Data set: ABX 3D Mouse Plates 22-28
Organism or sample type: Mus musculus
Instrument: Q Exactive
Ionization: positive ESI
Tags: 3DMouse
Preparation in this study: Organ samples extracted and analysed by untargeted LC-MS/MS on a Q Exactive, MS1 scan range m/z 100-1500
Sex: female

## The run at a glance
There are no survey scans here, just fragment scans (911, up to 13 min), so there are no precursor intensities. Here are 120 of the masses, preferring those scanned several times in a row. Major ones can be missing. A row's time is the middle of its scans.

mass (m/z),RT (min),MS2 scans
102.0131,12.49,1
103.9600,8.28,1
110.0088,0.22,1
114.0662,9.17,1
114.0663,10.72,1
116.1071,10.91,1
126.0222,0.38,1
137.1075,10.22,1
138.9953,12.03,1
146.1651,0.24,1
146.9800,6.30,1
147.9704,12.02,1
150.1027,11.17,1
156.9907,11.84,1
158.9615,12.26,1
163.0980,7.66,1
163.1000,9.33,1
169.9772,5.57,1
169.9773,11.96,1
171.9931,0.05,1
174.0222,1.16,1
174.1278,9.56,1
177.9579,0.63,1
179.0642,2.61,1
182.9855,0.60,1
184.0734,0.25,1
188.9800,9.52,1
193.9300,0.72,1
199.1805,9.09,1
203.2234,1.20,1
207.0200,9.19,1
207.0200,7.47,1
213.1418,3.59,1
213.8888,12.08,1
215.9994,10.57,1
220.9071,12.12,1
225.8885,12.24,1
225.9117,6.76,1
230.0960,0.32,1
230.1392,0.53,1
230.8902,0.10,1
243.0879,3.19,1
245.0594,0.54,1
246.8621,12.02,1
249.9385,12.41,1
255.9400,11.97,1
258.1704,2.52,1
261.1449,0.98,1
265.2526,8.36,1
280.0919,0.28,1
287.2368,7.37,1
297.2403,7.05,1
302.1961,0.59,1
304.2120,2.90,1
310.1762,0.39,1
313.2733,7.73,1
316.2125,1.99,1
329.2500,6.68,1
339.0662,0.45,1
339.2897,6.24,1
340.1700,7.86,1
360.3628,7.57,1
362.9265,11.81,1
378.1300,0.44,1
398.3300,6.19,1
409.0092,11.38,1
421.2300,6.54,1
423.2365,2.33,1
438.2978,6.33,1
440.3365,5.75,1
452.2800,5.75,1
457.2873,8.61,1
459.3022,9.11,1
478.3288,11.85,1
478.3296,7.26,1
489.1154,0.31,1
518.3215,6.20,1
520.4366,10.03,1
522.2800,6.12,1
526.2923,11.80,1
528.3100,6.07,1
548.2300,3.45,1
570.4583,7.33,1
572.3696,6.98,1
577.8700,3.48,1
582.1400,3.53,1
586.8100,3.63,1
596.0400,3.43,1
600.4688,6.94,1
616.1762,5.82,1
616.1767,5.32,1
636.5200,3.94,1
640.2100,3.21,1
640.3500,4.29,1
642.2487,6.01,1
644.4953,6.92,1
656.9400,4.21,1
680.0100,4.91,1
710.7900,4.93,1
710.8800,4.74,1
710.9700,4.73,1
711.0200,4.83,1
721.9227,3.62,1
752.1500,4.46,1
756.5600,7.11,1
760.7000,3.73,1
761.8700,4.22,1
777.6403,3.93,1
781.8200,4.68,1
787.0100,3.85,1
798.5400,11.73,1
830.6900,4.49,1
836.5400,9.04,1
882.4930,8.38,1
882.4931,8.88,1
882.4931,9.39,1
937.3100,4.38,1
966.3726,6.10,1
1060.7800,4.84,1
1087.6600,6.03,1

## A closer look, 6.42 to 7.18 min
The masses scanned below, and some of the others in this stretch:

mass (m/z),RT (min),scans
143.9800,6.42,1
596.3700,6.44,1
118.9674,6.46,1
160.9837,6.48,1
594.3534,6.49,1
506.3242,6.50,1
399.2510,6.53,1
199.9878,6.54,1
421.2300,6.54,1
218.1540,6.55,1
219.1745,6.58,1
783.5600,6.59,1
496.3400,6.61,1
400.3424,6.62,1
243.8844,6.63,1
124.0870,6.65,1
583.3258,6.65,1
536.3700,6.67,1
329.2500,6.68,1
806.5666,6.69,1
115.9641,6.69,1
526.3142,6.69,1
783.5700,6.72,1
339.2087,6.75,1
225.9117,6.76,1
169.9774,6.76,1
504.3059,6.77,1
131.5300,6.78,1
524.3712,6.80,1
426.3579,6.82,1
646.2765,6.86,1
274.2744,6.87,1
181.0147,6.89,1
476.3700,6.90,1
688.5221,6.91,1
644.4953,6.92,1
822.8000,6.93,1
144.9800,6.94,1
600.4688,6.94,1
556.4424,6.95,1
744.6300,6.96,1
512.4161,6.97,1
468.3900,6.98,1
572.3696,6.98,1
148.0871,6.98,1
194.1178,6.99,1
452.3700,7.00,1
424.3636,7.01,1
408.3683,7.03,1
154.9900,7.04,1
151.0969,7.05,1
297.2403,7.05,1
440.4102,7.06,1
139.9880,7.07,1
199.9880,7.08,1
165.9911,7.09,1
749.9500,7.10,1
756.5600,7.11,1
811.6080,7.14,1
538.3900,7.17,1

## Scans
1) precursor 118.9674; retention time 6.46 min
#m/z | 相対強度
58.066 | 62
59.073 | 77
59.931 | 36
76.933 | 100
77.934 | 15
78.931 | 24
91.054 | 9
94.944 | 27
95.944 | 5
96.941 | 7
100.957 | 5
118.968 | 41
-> Likely inorganic or metal-containing ion. (p = 0.80)

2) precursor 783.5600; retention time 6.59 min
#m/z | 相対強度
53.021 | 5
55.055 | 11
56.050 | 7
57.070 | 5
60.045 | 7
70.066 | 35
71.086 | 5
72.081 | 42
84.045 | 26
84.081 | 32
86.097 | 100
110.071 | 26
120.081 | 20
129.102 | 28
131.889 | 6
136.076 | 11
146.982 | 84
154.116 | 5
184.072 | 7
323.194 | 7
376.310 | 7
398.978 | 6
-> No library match. Formula: undetermined. Fragments with one fitting formula: 136.076 C8H10NO+, 129.102 C6H13N2O+, 120.081 C8H10N+, 110.071 C5H8N3+, 86.097 C5H12N+, 84.081 C5H10N+, 84.045 C4H6NO+, 72.081 C4H10N+, 71.086 C5H11+, 70.066 C4H8N+, 60.045 C2H6NO+, 57.070 C4H9+, 56.050 C3H6N+, 55.055 C4H7+.

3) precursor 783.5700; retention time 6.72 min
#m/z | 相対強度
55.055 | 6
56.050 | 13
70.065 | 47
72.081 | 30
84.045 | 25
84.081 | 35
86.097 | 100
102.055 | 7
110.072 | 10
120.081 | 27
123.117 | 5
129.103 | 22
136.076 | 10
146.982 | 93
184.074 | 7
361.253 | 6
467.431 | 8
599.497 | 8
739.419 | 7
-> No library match. Formula: undetermined. Fragments with one fitting formula: 136.076 C8H10NO+, 129.103 C6H13N2O+, 123.117 C9H15+, 120.081 C8H10N+, 110.072 C5H8N3+, 102.055 C4H8NO2+, 86.097 C5H12N+, 84.081 C5H10N+, 84.045 C4H6NO+, 72.081 C4H10N+, 70.065 C4H8N+, 56.050 C3H6N+, 55.055 C4H7+.

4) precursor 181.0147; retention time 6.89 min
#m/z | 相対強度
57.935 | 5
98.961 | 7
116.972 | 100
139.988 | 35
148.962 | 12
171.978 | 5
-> Likely inorganic or metal-containing ion. (p = 0.80)

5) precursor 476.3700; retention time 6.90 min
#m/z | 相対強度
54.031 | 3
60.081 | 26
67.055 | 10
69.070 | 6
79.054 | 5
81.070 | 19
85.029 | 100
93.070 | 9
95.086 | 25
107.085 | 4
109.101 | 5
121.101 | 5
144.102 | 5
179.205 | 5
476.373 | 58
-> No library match. Formula candidates: C24H50N3O6+, score 0.67. Under C24H50N3O6+: fragment formulas: 144.102 C7H14NO2+, 121.101 C9H13+, 109.101 C8H13+, 95.086 C7H11+, 93.070 C7H9+, 85.029 C4H5O2+, 81.070 C6H9+, 79.054 C6H7+, 69.070 C5H9+, 67.055 C5H7+, 60.081 C3H10N+.

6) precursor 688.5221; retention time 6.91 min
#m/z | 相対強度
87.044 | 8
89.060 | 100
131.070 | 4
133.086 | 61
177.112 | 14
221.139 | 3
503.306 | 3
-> Likely formula C34H70O12 ([M+NH4]+, ion C34H74NO12+). (p = 0.89). Likely class: Organooxygen compounds.
Possible structures for C34H70O12 [M+NH4]+ (probability): CCCCCCCCCCCCOCCOCCOCCOCCOCCOCCOCCOCCOCCOCCOCCO 0.36; CCCCCCCCCCC(C)OCCOCCOCCOCCOCCOCCOCCOCCOCCOCCOCCO (in silico) 0.04; not listed 0.60
Assigned peaks: 177.112 = C8H17O4+; 133.086 = C6H13O3+; 131.070 = C6H11O3+; 89.060 = C4H9O2+; 87.044 = C4H7O2+

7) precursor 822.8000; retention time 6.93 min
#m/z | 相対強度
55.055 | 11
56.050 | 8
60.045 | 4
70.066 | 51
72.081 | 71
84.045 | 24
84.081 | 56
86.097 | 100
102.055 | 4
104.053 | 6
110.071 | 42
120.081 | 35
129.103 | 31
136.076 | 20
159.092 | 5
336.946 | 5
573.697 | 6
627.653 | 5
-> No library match. Formula: undetermined. Fragments with one fitting formula: 136.076 C8H10NO+, 129.103 C6H13N2O+, 120.081 C8H10N+, 110.071 C5H8N3+, 86.097 C5H12N+, 84.081 C5H10N+, 84.045 C4H6NO+, 72.081 C4H10N+, 70.066 C4H8N+, 56.050 C3H6N+, 55.055 C4H7+.

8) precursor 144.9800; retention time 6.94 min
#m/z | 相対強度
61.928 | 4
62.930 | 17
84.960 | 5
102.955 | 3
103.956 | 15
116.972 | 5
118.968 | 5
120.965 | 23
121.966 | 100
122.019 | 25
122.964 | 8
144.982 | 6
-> Likely inorganic or metal-containing ion. (p = 0.80)

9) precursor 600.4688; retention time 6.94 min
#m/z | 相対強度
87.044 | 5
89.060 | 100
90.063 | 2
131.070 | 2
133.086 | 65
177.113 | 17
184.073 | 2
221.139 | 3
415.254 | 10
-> [M+NH4]+ of C30H62O10; probably Polidocanol, CCCCCCCCCCCCOCCOCCOCCOCCOCCOCCOCCOCCOCCO or a near isomer. (p = 0.86). Likely class: Organooxygen compounds.
Assigned peaks: 415.254 = C18H39O10+ (C12H27N lost); 177.113 = C8H17O4+; 133.086 = C6H13O3+; 89.060 = C4H9O2+; 87.044 = C4H7O2+

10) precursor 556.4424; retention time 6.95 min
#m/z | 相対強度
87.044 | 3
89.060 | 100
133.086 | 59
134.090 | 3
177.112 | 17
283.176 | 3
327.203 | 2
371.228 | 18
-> [M+NH4]+ of C28H58O9; probably Octaethylene glycol monododecyl ether, CCCCCCCCCCCCOCCOCCOCCOCCOCCOCCOCCOCCO or a near isomer. (p = 0.75). Likely class: Organooxygen compounds.
Assigned peaks: 371.228 = C16H35O9+ (C12H27N lost); 177.112 = C8H17O4+; 133.086 = C6H13O3+; 89.060 = C4H9O2+

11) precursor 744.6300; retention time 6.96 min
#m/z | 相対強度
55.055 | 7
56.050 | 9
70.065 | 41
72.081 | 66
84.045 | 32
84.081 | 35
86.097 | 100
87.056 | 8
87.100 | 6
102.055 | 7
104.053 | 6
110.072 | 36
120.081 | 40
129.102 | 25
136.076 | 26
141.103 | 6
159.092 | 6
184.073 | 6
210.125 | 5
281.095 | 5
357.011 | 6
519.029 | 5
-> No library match. Formula: undetermined. Fragments with one fitting formula: 159.092 C10H11N2+, 141.103 C7H13N2O+, 136.076 C8H10NO+, 129.102 C6H13N2O+, 120.081 C8H10N+, 110.072 C5H8N3+, 102.055 C4H8NO2+, 87.056 C3H7N2O+, 86.097 C5H12N+, 84.081 C5H10N+, 84.045 C4H6NO+, 72.081 C4H10N+, 70.065 C4H8N+, 56.050 C3H6N+, 55.055 C4H7+.

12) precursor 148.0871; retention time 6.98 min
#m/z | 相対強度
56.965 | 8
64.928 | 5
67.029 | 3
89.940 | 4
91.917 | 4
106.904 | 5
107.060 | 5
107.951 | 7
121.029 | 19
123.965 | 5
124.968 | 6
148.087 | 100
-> Composition C8H10N3+; not identified further. This scan alone may not settle the call.

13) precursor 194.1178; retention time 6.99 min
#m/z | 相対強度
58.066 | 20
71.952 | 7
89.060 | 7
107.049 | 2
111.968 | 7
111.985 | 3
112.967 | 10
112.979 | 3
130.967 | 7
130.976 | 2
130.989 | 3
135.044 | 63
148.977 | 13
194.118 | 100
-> Tentatively (4-carboxyphenyl)methyl-trimethylazanium, C[N+](C)(C)Cc1ccc(C(=O)O)cc1 (C11H16NO2, [M]+). (p = 0.52).
Possible structures for C11H16NO2 [M]+ (probability): (4-carboxyphenyl)methyl-trimethylazanium, C[N+](C)(C)Cc1ccc(C(=O)O)cc1 0.52; not listed 0.48
Assigned peaks: 194.118 = C11H16NO2+ (precursor); 135.044 = C8H7O2+ (C3H9N lost); 58.066 = C3H8N+ (C8H8O2 lost)

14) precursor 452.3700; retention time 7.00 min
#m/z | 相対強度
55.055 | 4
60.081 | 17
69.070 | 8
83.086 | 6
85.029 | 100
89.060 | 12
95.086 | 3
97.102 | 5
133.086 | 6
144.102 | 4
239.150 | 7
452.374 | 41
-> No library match. Formula: undetermined. Fragments with one fitting formula: 133.086 C6H13O3+, 89.060 C4H9O2+, 85.029 C4H5O2+, 83.086 C6H11+, 69.070 C5H9+, 60.081 C3H10N+.

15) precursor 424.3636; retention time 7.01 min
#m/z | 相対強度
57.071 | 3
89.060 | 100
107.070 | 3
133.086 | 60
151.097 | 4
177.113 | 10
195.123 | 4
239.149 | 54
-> [M+NH4]+ of C22H46O6; probably Laureth-5, CCCCCCCCCCCCOCCOCCOCCOCCOCCO or a near isomer. (p = 0.78). Likely class: Organooxygen compounds.
Possible structures for C22H46O6 [M+NH4]+ (probability): Laureth-5, CCCCCCCCCCCCOCCOCCOCCOCCOCCO 0.49; CCCCCCCCCCC(C)OCCOCCOCCOCCOCCO 0.17; CCCCCCCCCC(CC)OCCOCCOCCOCCOCCO 0.09; CCCCCCCC(CCCC)OCCOCCOCCOCCOCCO 0.04; not listed 0.21
Assigned peaks: 239.149 = C10H23O6+ (C12H27N lost)

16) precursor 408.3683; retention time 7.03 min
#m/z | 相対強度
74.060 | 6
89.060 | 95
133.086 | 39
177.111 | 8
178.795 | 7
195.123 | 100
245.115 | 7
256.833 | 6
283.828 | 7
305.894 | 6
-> Tentatively 2-[2-[2-(2-tetradecoxyethoxy)ethoxy]ethoxy]ethanol, CCCCCCCCCCCCCCOCCOCCOCCOCCO or a related isomer (C22H46O5, [M+NH4]+). (p = 0.62). Likely class: Organooxygen compounds.
Assigned peaks: 195.123 = C8H19O5+

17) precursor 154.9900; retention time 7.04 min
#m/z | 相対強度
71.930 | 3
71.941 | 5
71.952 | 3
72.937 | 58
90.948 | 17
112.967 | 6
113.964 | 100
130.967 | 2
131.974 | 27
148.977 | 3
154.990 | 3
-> Likely inorganic or metal-containing ion. (p = 0.80)

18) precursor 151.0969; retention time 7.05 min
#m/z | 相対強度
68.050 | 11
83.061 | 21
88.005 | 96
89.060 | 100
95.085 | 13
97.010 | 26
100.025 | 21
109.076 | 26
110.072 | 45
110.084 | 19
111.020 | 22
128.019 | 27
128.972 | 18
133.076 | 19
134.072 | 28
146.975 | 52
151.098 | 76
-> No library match. Formula: undetermined. Fragments with one fitting formula: 134.072 C7H8N3+, 110.072 C5H8N3+, 109.076 C6H9N2+, 89.060 C4H9O2+, 83.061 C4H7N2+, 68.050 C4H6N+.

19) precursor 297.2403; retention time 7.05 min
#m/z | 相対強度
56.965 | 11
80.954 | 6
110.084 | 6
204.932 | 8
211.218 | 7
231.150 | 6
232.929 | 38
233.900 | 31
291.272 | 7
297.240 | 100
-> Likely inorganic or metal-containing ion. This scan alone may not settle the call. (p = 0.78)

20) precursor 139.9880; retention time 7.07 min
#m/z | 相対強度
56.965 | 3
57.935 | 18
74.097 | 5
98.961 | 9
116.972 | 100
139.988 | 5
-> Likely inorganic or metal-containing ion. This scan alone may not settle the call. (p = 0.78)

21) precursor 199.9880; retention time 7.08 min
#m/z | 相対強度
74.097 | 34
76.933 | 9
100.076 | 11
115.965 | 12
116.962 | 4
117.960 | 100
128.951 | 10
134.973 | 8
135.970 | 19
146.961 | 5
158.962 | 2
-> Likely inorganic or metal-containing ion. (p = 0.80)

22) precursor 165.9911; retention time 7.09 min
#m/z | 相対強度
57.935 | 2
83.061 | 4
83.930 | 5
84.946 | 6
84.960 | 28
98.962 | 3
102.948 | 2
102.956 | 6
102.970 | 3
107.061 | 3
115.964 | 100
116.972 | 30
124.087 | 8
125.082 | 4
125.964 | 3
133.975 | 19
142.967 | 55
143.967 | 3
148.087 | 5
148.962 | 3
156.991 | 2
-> Likely inorganic or metal-containing ion. (p = 0.80)

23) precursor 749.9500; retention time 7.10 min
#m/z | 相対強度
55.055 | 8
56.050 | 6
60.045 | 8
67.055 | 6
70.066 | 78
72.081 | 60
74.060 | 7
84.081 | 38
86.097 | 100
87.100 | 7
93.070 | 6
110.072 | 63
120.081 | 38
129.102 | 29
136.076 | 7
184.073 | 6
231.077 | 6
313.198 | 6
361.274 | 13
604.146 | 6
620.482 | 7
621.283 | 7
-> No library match. Formula: undetermined. Fragments with one fitting formula: 136.076 C8H10NO+, 129.102 C6H13N2O+, 120.081 C8H10N+, 110.072 C5H8N3+, 93.070 C7H9+, 86.097 C5H12N+, 84.081 C5H10N+, 74.060 C3H8NO+, 72.081 C4H10N+, 70.066 C4H8N+, 67.055 C5H7+, 60.045 C2H6NO+, 56.050 C3H6N+, 55.055 C4H7+.

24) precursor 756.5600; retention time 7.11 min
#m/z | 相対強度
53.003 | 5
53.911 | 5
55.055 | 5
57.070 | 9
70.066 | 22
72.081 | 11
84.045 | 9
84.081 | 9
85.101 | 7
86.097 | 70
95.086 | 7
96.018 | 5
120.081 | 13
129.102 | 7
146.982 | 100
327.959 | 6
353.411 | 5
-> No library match. Formula: undetermined. Fragments with one fitting formula: 129.102 C6H13N2O+, 120.081 C8H10N+, 95.086 C7H11+, 86.097 C5H12N+, 85.101 C6H13+, 84.081 C5H10N+, 84.045 C4H6NO+, 72.081 C4H10N+, 70.066 C4H8N+, 57.070 C4H9+, 55.055 C4H7+.

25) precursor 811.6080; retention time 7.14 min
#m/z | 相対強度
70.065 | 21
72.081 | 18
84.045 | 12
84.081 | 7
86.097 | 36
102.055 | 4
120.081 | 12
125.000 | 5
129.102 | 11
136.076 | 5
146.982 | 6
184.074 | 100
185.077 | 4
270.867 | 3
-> Tentatively the lipid PC 38:4 (C46H84NO8P, [M+H]+). What was isolated is the M+1 isotope of that ion. (p = 0.50)

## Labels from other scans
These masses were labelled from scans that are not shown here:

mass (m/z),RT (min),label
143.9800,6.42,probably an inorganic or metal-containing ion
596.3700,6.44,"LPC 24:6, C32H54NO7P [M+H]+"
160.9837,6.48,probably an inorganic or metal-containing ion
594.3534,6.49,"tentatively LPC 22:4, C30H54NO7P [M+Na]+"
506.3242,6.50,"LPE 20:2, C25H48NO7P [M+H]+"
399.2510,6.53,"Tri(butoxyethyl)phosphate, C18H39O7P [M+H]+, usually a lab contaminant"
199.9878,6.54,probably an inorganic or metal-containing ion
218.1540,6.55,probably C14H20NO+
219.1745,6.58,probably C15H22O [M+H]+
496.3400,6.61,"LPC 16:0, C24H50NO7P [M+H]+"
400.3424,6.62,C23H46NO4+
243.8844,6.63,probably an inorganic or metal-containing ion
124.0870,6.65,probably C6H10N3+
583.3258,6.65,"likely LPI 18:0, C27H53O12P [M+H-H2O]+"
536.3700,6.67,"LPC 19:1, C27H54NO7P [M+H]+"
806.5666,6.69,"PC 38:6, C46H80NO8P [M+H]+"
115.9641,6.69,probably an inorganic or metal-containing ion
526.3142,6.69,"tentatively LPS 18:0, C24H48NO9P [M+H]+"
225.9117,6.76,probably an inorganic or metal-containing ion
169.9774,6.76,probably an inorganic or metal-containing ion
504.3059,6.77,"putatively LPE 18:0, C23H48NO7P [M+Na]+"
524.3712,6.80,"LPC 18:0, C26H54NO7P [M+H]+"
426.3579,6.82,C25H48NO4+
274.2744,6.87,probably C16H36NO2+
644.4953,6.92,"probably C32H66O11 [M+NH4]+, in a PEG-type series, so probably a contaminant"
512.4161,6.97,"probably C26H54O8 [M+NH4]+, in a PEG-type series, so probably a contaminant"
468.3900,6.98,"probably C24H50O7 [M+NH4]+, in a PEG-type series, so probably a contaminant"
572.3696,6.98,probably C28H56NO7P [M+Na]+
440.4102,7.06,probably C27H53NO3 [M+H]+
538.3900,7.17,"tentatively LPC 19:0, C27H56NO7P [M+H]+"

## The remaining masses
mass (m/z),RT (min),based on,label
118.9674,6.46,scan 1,probably an inorganic or metal-containing ion
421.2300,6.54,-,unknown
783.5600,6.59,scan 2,unknown
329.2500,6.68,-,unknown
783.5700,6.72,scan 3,unknown
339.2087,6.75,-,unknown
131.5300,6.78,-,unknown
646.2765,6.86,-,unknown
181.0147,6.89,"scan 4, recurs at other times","probably an inorganic or metal-containing ion (perhaps background, or a peak's tail)"
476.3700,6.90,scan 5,unknown
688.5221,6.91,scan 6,"probably C34H70O12 [M+NH4]+, in a PEG-type series, so probably a contaminant"
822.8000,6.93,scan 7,unknown
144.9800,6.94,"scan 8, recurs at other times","probably an inorganic or metal-containing ion (perhaps background, or a peak's tail)"
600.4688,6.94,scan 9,"likely Polidocanol or an isomer, C30H62O10 [M+NH4]+, usually a lab contaminant"
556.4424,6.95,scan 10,"likely Octaethylene glycol monododecyl ether or an isomer, C28H58O9 [M+NH4]+, usually a lab contaminant"
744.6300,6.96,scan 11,unknown
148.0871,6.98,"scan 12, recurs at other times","probably C8H10N3+ (perhaps background, or a peak's tail)"
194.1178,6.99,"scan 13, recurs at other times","tentatively (4-carboxyphenyl)methyl-trimethylazanium, C11H16NO2 [M]+, usually a lab contaminant (perhaps background, or a peak's tail)"
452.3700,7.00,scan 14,unknown
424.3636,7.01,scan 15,"likely Laureth-5 or an isomer, C22H46O6 [M+NH4]+, usually a lab contaminant"
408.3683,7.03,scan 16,"tentatively 2-[2-[2-(2-tetradecoxyethoxy)ethoxy]ethoxy]ethanol or an isomer, C22H46O5 [M+NH4]+, usually a lab contaminant"
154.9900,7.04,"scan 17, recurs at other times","probably an inorganic or metal-containing ion (perhaps background, or a peak's tail)"
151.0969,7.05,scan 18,unknown
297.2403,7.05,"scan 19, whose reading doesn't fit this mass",unknown
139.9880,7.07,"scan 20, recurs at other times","probably an inorganic or metal-containing ion (perhaps background, or a peak's tail)"
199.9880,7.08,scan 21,probably an inorganic or metal-containing ion
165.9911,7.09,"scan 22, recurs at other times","probably an inorganic or metal-containing ion (perhaps background, or a peak's tail)"
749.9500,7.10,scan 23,unknown
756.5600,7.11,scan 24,unknown
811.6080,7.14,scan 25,perhaps an isotope peak of C46H85NO8P+